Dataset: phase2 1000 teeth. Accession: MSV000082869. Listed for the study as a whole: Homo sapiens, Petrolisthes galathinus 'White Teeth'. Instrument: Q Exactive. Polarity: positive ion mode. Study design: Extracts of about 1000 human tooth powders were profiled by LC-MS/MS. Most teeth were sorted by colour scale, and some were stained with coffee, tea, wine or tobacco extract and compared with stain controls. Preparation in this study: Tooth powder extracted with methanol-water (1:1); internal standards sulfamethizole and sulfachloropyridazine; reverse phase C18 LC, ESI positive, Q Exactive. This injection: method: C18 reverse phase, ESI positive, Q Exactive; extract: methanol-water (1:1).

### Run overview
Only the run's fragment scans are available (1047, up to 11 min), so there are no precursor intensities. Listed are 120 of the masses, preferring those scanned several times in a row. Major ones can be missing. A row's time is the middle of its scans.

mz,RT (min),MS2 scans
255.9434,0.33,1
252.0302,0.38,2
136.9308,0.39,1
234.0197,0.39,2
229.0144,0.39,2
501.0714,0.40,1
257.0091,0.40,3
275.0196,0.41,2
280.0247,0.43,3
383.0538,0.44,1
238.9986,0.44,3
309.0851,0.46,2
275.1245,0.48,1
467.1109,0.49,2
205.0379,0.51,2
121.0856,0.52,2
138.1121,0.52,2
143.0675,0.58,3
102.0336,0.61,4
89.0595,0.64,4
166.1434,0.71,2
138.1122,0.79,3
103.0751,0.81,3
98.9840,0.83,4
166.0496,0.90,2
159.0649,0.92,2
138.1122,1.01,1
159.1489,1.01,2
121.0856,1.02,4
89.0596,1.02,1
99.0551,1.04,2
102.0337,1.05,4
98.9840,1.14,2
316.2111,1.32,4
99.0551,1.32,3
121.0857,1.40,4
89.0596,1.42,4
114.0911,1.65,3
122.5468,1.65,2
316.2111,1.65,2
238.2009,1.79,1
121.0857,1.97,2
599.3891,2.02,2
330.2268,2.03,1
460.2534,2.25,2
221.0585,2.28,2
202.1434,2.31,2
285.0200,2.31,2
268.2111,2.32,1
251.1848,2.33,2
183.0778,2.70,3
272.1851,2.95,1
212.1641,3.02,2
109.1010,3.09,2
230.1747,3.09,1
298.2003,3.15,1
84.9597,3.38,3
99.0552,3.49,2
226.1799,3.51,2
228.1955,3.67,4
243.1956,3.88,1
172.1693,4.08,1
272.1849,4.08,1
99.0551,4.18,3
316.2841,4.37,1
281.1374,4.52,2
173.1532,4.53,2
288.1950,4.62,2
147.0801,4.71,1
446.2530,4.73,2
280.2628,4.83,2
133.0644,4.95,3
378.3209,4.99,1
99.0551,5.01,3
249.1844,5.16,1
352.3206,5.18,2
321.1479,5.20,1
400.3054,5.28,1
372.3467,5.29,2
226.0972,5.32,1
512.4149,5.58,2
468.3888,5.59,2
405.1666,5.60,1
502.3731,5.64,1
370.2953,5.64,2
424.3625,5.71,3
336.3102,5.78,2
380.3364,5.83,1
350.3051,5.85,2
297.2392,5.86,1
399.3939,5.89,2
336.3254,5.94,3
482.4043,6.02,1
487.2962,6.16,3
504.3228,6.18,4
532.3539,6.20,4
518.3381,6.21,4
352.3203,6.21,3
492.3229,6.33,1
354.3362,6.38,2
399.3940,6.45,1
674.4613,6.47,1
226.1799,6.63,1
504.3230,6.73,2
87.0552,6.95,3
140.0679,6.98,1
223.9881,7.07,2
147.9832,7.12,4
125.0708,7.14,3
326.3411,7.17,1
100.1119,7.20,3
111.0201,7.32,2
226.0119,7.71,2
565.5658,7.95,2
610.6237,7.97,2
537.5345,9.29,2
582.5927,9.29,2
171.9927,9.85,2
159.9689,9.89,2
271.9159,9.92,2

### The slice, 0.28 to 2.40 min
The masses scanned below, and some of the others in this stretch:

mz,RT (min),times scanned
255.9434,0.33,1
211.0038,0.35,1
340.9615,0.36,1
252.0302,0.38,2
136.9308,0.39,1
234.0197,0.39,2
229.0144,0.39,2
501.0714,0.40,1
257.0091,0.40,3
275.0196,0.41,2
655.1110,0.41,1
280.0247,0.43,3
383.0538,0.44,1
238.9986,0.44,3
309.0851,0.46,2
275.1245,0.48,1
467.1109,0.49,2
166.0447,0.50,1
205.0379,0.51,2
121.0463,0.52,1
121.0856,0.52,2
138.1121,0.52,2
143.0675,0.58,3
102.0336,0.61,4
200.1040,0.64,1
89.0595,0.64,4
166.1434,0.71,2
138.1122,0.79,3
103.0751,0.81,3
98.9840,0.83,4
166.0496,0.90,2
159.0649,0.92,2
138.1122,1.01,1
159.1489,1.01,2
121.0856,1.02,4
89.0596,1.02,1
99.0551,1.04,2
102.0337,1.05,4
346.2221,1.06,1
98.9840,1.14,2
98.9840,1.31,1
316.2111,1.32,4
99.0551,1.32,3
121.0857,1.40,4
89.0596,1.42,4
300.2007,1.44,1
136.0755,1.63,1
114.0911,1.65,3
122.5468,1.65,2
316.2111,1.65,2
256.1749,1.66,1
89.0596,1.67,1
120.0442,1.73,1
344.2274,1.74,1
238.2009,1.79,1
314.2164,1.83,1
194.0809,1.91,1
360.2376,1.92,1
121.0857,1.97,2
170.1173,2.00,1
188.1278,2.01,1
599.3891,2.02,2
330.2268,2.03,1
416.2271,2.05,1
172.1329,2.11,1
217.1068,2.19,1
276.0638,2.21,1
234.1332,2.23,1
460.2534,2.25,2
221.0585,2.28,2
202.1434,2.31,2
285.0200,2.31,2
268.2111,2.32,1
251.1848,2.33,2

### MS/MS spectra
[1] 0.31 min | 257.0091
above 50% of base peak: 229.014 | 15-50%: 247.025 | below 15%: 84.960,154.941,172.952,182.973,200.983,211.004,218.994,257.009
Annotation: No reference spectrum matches. No formula scored well. Neutral losses: CO to 229.014, CH2O2 to 211.004.

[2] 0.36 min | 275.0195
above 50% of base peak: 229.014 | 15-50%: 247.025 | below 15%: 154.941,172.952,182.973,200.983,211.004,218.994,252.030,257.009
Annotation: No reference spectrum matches. Candidate ion formulas, none certain: C8H12NaO7S+ 0.09. Neutral losses: CO to 247.025, CH2O2 to 229.014, CH2O2 + H2O to 211.004.

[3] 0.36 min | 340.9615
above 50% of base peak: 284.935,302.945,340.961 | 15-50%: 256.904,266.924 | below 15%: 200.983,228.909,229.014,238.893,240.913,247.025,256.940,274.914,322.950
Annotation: Likely inorganic or metal-containing ion. (p = 0.80)

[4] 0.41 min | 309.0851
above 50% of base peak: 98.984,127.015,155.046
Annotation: Composition C8H23O8P2+; not identified further. (p = 0.95).
Annotated peaks:
  155.046: C4H12O4P+
  127.015: C2H8O4P+
  98.984: H4O4P+

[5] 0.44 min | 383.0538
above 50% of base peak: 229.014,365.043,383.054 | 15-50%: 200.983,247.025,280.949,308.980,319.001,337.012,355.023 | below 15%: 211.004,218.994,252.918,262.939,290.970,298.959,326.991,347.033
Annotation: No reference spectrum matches. No formula scored well. Neutral losses: H2O to 365.043, C2H4 to 355.023, C2H6O to 337.012, C4H8 to 326.991.

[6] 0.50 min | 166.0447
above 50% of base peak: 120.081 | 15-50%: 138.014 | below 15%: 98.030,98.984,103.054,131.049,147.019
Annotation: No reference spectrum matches. No formula scored well. Neutral losses: C2H4 to 138.014.

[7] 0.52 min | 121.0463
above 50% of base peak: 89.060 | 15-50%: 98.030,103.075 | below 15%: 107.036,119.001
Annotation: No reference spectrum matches. No formula scored well.

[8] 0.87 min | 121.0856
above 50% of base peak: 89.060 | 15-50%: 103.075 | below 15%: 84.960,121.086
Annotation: Composition C5H13O3+; not identified further. (p = 1.00). Likely class: Organooxygen compounds.
Annotated peaks:
  121.086: precursor
  103.075: C5H11O2+ (H2O lost)
  89.060: C4H9O2+ (CH4O lost)

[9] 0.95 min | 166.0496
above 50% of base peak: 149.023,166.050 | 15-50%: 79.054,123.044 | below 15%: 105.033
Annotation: Composition C8H8NO3+; not identified further. (p = 1.00).
Annotated peaks:
  166.050: precursor
  149.023: C8H5O3+ (NH3 lost)
  123.044: C7H7O2+ (HNCO lost)
  105.033: C7H5O+ (CH3NO2 lost)
  79.054: C6H7+ (C2HNO3 lost)

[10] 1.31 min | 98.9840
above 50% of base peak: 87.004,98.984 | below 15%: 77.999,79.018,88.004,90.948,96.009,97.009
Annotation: Ion formula probably H4O4P+. Possibly formed in the source.

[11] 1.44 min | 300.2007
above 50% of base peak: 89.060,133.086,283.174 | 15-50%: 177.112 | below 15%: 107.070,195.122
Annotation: Best structure, with high confidence: Hexaethylene glycol, OCCOCCOCCOCCOCCOCCO (C12H26O7, [M+NH4]+). (p = 0.95). Likely class: Organooxygen compounds.
Possible structures for C12H26O7 [M+NH4]+ (probability):
  Hexaethylene glycol, OCCOCCOCCOCCOCCOCCO 0.95
  not listed 0.05
Annotated peaks:
  283.174: C12H27O7+ (NH3 lost)
  195.122: C8H19O5+ (piece *OCCOCCOCCOCCO)
  133.086: C6H13O3+ (piece *CCOCCOCCO)
  89.060: C4H9O2+ (piece *CCOCCO)

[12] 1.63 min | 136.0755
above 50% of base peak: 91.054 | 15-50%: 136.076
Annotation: Composition C8H10NO+; not identified further. (p = 1.00). Likely class: Benzene and substituted derivatives.
Annotated peaks:
  136.076: precursor
  91.054: C7H7+ (CH3NO lost)

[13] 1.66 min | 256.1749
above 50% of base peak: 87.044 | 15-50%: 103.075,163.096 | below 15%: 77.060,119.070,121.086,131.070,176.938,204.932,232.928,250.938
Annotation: Likely formula C10H22O6 ([M+NH4]+, ion C10H26NO6+). (p = 0.99).
Possible structures for C10H22O6 [M+NH4]+ (probability):
  2-(2-methoxyethoxy)-2-[2-(2-methoxyethoxy)ethoxy]ethanol, COCCOCCOC(CO)OCCOC 0.18
  not listed 0.82
Annotated peaks:
  163.096: C7H15O4+
  131.070: C6H11O3+
  121.086: C5H13O3+
  119.070: C5H11O3+
  103.075: C5H11O2+
  87.044: C4H7O2+
  77.060: C3H9O2+

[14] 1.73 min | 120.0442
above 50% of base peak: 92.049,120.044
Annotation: Likely formula C7H5NO ([M+H]+, ion C7H6NO+). (p = 0.98).
Possible structures for C7H5NO [M+H]+ (probability):
  2-Hydroxybenzonitrile, N#Cc1ccccc1O 0.34
  4-Hydroxybenzonitrile, N#Cc1ccc(O)cc1 0.06
  Benzisoxazole, c1ccc2oncc2c1 0.06
  not listed 0.54
Annotated peaks:
  120.044: precursor
  92.049: C6H6N+ (CO lost)

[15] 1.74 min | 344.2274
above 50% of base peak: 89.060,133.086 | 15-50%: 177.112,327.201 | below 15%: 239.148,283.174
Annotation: Best structure, with high confidence: heptaethylene glycol, OCCOCCOCCOCCOCCOCCOCCO (C14H30O8, [M+NH4]+). (p = 0.96).
Possible structures for C14H30O8 [M+NH4]+ (probability):
  heptaethylene glycol, OCCOCCOCCOCCOCCOCCOCCO 0.96
  not listed 0.04
Annotated peaks:
  327.201: C14H31O8+ (NH3 lost)
  283.174: C12H27O7+ (piece *OCCOCCOCCOCCOCCOCCO)
  177.112: C8H17O4+ (piece *CCOCCOCCOCCO)
  133.086: C6H13O3+ (piece *CCOCCOCCO)
  89.060: C4H9O2+ (piece *CCOCCO)

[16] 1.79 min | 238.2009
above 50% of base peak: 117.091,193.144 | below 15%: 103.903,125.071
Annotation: Ion formula probably C11H28NO4+. (p = 0.74).
Annotated peaks:
  193.144: C9H21O4+ (C2H7N lost)
  117.091: C6H13O2+

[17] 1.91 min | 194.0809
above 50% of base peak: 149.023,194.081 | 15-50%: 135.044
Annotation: Composition C10H12NO3+; not identified further. (p = 1.00).
Annotated peaks:
  194.081: precursor
  149.023: C8H5O3+ (C2H7N lost)
  135.044: C8H7O2+ (C2H5NO lost)

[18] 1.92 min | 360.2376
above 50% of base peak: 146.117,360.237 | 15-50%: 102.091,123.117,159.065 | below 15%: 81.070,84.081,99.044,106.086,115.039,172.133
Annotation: Composition C18H34NO6+; not identified further. (p = 0.99).
Annotated peaks:
  360.237: precursor
  172.133: C9H18NO2+
  159.065: C7H11O4+
  146.117: C7H16NO2+
  123.117: C9H15+
  115.039: C5H7O3+
  106.086: C4H12NO2+
  102.091: C5H12NO+
  99.044: C5H7O2+
  84.081: C5H10N+
  81.070: C6H9+

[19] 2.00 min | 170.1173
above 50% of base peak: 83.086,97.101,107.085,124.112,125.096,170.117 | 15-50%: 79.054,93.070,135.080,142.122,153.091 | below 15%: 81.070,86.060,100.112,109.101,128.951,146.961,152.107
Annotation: Composition C9H16NO2+; not identified further. (p = 1.00).
Annotated peaks:
  170.117: precursor
  153.091: C9H13O2+ (NH3 lost)
  152.107: C9H14NO+ (H2O lost)
  142.122: C8H16NO+ (CO lost)
  135.080: C9H11O+ (H2O + NH3 lost)
  125.096: C8H13O+ (CH3NO lost)
  124.112: C8H14N+ (CH2O2 lost)
  109.101: C8H13+ (CH3NO2 lost)
  107.085: C8H11+ (CH5NO2 lost)
  100.112: C6H14N+ (C3H2O2 lost)
  97.101: C7H13+ (C2H3NO2 lost)
  93.070: C7H9+ (C2H7NO2 lost)
  86.060: C4H8NO+ (C5H8O lost)
  83.086: C6H11+ (C3H5NO2 lost)
  81.070: C6H9+ (C3H7NO2 lost)
  79.054: C6H7+ (C3H9NO2 lost)

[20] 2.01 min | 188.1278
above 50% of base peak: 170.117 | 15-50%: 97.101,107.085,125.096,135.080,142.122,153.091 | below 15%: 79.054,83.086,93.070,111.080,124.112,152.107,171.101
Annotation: [M+H]+ of C9H17NO3; best candidate, uncertain: 9-amino-9-oxononanoic acid, NC(=O)CCCCCCCC(=O)O. (p = 0.53). Likely class: Fatty Acyls.
Possible structures for C9H17NO3 [M+H]+ (probability):
  9-amino-9-oxononanoic acid, NC(=O)CCCCCCCC(=O)O 0.53
  8-amino-7-oxononanoic acid, CC(N)C(=O)CCCCCC(=O)O 0.07
  8-amino-2-methyl-8-oxooctanoic acid, CC(CCCCCC(N)=O)C(=O)O 0.05
  not listed 0.35
Annotated peaks:
  171.101: C9H15O3+ (NH3 lost)
  170.117: C9H16NO2+ (H2O lost)
  153.091: C9H13O2+ (H2O + NH3 lost)
  152.107: C9H14NO+ (2 H2O lost)
  142.122: C8H16NO+ (CH2O2 lost)
  135.080: C9H11O+ (2 H2O + NH3 lost)
  125.096: C8H13O+ (CH5NO2 lost)
  124.112: C8H14N+ (CH2O2 + H2O lost)
  111.080: C7H11O+ (C2H7NO2 lost)
  107.085: C8H11+
  97.101: C7H13+ (C2H5NO3 lost)
  83.086: C6H11+
  79.054: C6H7+

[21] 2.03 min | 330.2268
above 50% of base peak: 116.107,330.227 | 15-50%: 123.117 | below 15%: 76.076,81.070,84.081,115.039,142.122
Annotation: Likely formula C17H31NO5 ([M+H]+, ion C17H32NO5+). (p = 0.97). Likely class: Fatty Acyls.
Possible structures for C17H31NO5 [M+H]+ (probability):
  COCCN1C(C)(C)CC(OC(=O)CCCC(=O)O)CC1(C)C (in silico) 0.09
  COCCN1C(C)(C)CC(OC(=O)CCC(=O)OC)CC1(C)C (in silico) 0.06
  not listed 0.85
Annotated peaks:
  330.227: precursor
  142.122: C8H16NO+
  123.117: C9H15+
  116.107: C6H14NO+
  115.039: C5H7O3+
  84.081: C5H10N+
  81.070: C6H9+
  76.076: C3H10NO+

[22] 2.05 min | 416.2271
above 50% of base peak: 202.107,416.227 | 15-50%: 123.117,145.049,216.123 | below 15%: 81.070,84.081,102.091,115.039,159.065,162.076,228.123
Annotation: Likely formula C20H33NO8 ([M+H]+, ion C20H34NO8+). (p = 0.95).
Possible structures for C20H33NO8 [M+H]+ (probability):
  COC(=O)CCC(=O)OC1CC(C)(C)N(CCOC(=O)CCC(=O)O)C(C)(C)C1 (in silico) 0.21
  not listed 0.79
Annotated peaks:
  416.227: precursor
  228.123: C11H18NO4+
  216.123: C10H18NO4+
  202.107: C9H16NO4+
  162.076: C6H12NO4+
  159.065: C7H11O4+
  145.049: C6H9O4+
  123.117: C9H15+
  115.039: C5H7O3+
  102.091: C5H12NO+
  84.081: C5H10N+
  81.070: C6H9+

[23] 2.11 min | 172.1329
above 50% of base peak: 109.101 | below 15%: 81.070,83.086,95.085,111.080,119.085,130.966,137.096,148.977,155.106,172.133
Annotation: Likely formula C9H14O2 ([M+NH4]+, ion C9H18NO2+). (p = 0.83).
Annotated peaks:
  172.133: precursor
  155.106: C9H15O2+ (NH3 lost)
  137.096: C9H13O+ (H2O + NH3 lost)
  119.085: C9H11+ (2 H2O + NH3 lost)
  109.101: C8H13+ (CH5NO2 lost)
  95.085: C7H11+ (C2H7NO2 lost)
  83.086: C6H11+ (C3H7NO2 lost)
  81.070: C6H9+ (C3H9NO2 lost)

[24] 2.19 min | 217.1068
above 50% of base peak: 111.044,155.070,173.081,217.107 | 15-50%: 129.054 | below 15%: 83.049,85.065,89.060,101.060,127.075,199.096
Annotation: Composition C10H17O5+; not identified further. (p = 0.99).
Annotated peaks:
  217.107: precursor
  199.096: C10H15O4+ (H2O lost)
  173.081: C8H13O4+ (C2H4O lost)
  155.070: C8H11O3+ (C2H6O2 lost)
  129.054: C6H9O3+ (C4H8O2 lost)
  127.075: C7H11O2+ (C3H6O3 lost)
  111.044: C6H7O2+
  101.060: C5H9O2+
  89.060: C4H9O2+
  83.049: C5H7O+

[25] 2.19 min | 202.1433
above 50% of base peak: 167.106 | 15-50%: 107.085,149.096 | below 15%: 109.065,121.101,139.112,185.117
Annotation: Likely formula C10H16O3 ([M+NH4]+, ion C10H20NO3+). (p = 0.99).
Possible structures for C10H16O3 [M+NH4]+ (probability):
  CC(=O)CCCCC1CCC(=O)O1 (in silico) 0.17
  CC(=O)CCC1CC(=O)OC1(C)C 0.03
  6,6-dimethyl-5-(2-oxopropyl)oxan-2-one, CC(=O)CC1CCC(=O)OC1(C)C 0.03
  not listed 0.77
Annotated peaks:
  185.117: C10H17O3+ (NH3 lost)
  167.106: C10H15O2+ (H2O + NH3 lost)
  149.096: C10H13O+ (2 H2O + NH3 lost)
  139.112: C9H15O+ (CH5NO2 lost)
  121.101: C9H13+
  109.065: C7H9O+
  107.085: C8H11+

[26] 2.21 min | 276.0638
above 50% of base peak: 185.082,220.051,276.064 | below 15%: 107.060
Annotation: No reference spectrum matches. Candidate ion formulas, none certain: C12H11ClN5O+ 0.83. Top candidate: [M+H]+ of C12H10ClN5O. Assuming C12H11ClN5O+: assigned ions: 185.082 C10H9N4+, 107.060 C6H7N2+.

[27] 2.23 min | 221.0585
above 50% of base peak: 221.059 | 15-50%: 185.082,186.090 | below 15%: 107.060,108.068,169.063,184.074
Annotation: Likely formula C10H9ClN4 ([M+H]+, ion C10H10ClN4+). (p = 0.98).
Possible structures for C10H9ClN4 [M+H]+ (probability):
  4-N-(6-chloropyridazin-3-yl)benzene-1,4-diamine, Nc1ccc(Nc2ccc(Cl)nn2)cc1 0.23
  4-N-(5-chloropyrimidin-2-yl)benzene-1,4-diamine, Nc1ccc(Nc2ncc(Cl)cn2)cc1 0.04
  Nc1ccc(Nc2nccc(Cl)n2)cc1 (in silico) 0.03
  not listed 0.70
Annotated peaks:
  221.059: precursor
  186.090: C10H10N4+•
  185.082: C10H9N4+ (HCl lost)

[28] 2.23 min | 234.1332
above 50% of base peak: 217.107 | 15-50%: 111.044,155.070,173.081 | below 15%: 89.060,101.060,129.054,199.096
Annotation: Composition C10H20NO5+; not identified further. (p = 1.00).
Annotated peaks:
  217.107: C10H17O5+ (NH3 lost)
  199.096: C10H15O4+ (H2O + NH3 lost)
  173.081: C8H13O4+ (C2H7NO lost)
  155.070: C8H11O3+
  129.054: C6H9O3+
  111.044: C6H7O2+

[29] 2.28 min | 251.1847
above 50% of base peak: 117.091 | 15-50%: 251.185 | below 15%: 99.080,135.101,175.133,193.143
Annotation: Composition C12H27O5+; not identified further. (p = 1.00). Likely class: Organooxygen compounds.
Annotated peaks:
  251.185: precursor
  175.133: C9H19O3+ (C3H8O2 lost)
  117.091: C6H13O2+
  99.080: C6H11O+

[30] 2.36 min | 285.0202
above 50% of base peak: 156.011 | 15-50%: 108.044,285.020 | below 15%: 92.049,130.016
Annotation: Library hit: Sulfachloropyridazine; C10H9ClN4O2S; [M+H]+; Nc1ccc(S(=O)(=O)Nc2ccc(Cl)nn2)cc1.
Annotated peaks:
  285.020: precursor
  156.011: C6H6NO2S+ (piece *S(=O)(=O)c1ccc(N)cc1)
  130.016: C4H5ClN3+ (piece *Nc1ccc(Cl)nn1)
  108.044: C6H6NO+
  92.049: C6H6N+ (piece *c1ccc(N)cc1)

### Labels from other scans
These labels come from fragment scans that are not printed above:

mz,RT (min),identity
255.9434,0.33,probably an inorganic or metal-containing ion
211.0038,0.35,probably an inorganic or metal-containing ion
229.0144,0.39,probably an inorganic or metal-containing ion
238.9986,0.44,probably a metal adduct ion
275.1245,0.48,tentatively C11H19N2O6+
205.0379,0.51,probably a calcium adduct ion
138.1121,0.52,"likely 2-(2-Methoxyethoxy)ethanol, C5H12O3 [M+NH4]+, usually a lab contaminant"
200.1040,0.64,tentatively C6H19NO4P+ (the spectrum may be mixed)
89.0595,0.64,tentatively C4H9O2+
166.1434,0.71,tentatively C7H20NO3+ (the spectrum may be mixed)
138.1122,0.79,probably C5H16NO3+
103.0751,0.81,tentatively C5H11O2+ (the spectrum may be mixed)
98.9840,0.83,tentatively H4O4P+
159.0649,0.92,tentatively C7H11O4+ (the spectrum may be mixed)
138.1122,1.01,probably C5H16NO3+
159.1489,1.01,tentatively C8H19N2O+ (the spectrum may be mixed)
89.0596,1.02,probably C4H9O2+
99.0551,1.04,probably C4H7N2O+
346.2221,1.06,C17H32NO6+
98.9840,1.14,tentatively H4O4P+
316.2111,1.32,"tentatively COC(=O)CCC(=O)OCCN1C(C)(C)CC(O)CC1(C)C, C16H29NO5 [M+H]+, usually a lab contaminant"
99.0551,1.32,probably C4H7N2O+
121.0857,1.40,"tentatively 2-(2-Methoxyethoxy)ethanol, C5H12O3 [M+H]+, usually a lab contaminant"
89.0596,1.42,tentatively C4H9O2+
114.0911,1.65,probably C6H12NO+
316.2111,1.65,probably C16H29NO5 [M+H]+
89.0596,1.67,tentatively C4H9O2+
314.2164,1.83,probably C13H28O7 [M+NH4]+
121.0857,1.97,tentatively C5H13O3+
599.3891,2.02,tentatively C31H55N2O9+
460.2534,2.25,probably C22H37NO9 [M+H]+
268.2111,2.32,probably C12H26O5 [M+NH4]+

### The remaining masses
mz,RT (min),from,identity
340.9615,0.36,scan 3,probably an inorganic or metal-containing ion
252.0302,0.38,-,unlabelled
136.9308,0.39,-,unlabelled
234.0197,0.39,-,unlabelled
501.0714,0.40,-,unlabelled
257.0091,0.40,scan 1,unlabelled
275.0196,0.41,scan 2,unlabelled
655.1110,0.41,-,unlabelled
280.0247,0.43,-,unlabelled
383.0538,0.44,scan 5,unlabelled
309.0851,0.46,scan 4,C8H23O8P2+
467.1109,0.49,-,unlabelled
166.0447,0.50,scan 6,unlabelled
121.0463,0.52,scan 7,unlabelled
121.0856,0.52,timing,"probably [M+H]+ of the molecule that gives 138.1121 (likely 2-(2-Methoxyethoxy)ethanol), usually a lab contaminant"
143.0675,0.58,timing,"probably [M+Na]+ of the molecule that gives 138.1121 (likely 2-(2-Methoxyethoxy)ethanol), usually a lab contaminant"
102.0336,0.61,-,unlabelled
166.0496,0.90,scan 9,C8H8NO3+
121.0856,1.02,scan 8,C5H13O3+
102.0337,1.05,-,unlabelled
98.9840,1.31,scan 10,tentatively H4O4P+
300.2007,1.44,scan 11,"Hexaethylene glycol, C12H26O7 [M+NH4]+, usually a lab contaminant"
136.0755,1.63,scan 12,C8H10NO+
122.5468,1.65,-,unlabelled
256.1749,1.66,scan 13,probably C10H22O6 [M+NH4]+
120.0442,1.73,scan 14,probably C7H5NO [M+H]+
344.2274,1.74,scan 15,"heptaethylene glycol, C14H30O8 [M+NH4]+, usually a lab contaminant"
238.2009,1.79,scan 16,tentatively C11H28NO4+
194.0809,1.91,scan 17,C10H12NO3+
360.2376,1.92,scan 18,C18H34NO6+
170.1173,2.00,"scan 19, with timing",probably [M+H-H2O]+ of the molecule that gives 188.1278 (tentatively 9-amino-9-oxononanoic acid)
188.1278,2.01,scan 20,"tentatively 9-amino-9-oxononanoic acid, C9H17NO3 [M+H]+"
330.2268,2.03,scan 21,probably C17H31NO5 [M+H]+
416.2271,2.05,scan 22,probably C20H33NO8 [M+H]+
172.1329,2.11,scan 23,probably C9H14O2 [M+NH4]+
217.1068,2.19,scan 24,C10H17O5+
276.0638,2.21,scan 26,unlabelled
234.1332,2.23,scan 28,C10H20NO5+
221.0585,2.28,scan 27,probably C10H9ClN4 [M+H]+
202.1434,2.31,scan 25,probably C10H16O3 [M+NH4]+
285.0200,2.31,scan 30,"putatively Sulfachloropyridazine, C10H9ClN4O2S [M+H]+, often an added standard"
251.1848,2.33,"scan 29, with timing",probably [M+H]+ of the molecule that gives 268.2111 (C12H26O5)

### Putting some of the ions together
- At 0.52 min, 3 masses probably come from one molecule, likely 2-(2-Methoxyethoxy)ethanol (C5H12O3), usually a lab contaminant: 138.1121 [M+NH4]+, 121.0856 [M+H]+ and 143.0675 [M+Na]+.
- At 2.01 min, 2 masses probably come from one molecule, tentatively 9-amino-9-oxononanoic acid (C9H17NO3): 188.1278 [M+H]+ and 170.1173 [M+H-H2O]+.
- At 2.32 min, 2 masses probably come from one molecule, C12H26O5: 268.2111 [M+NH4]+ and 251.1848 [M+H]+.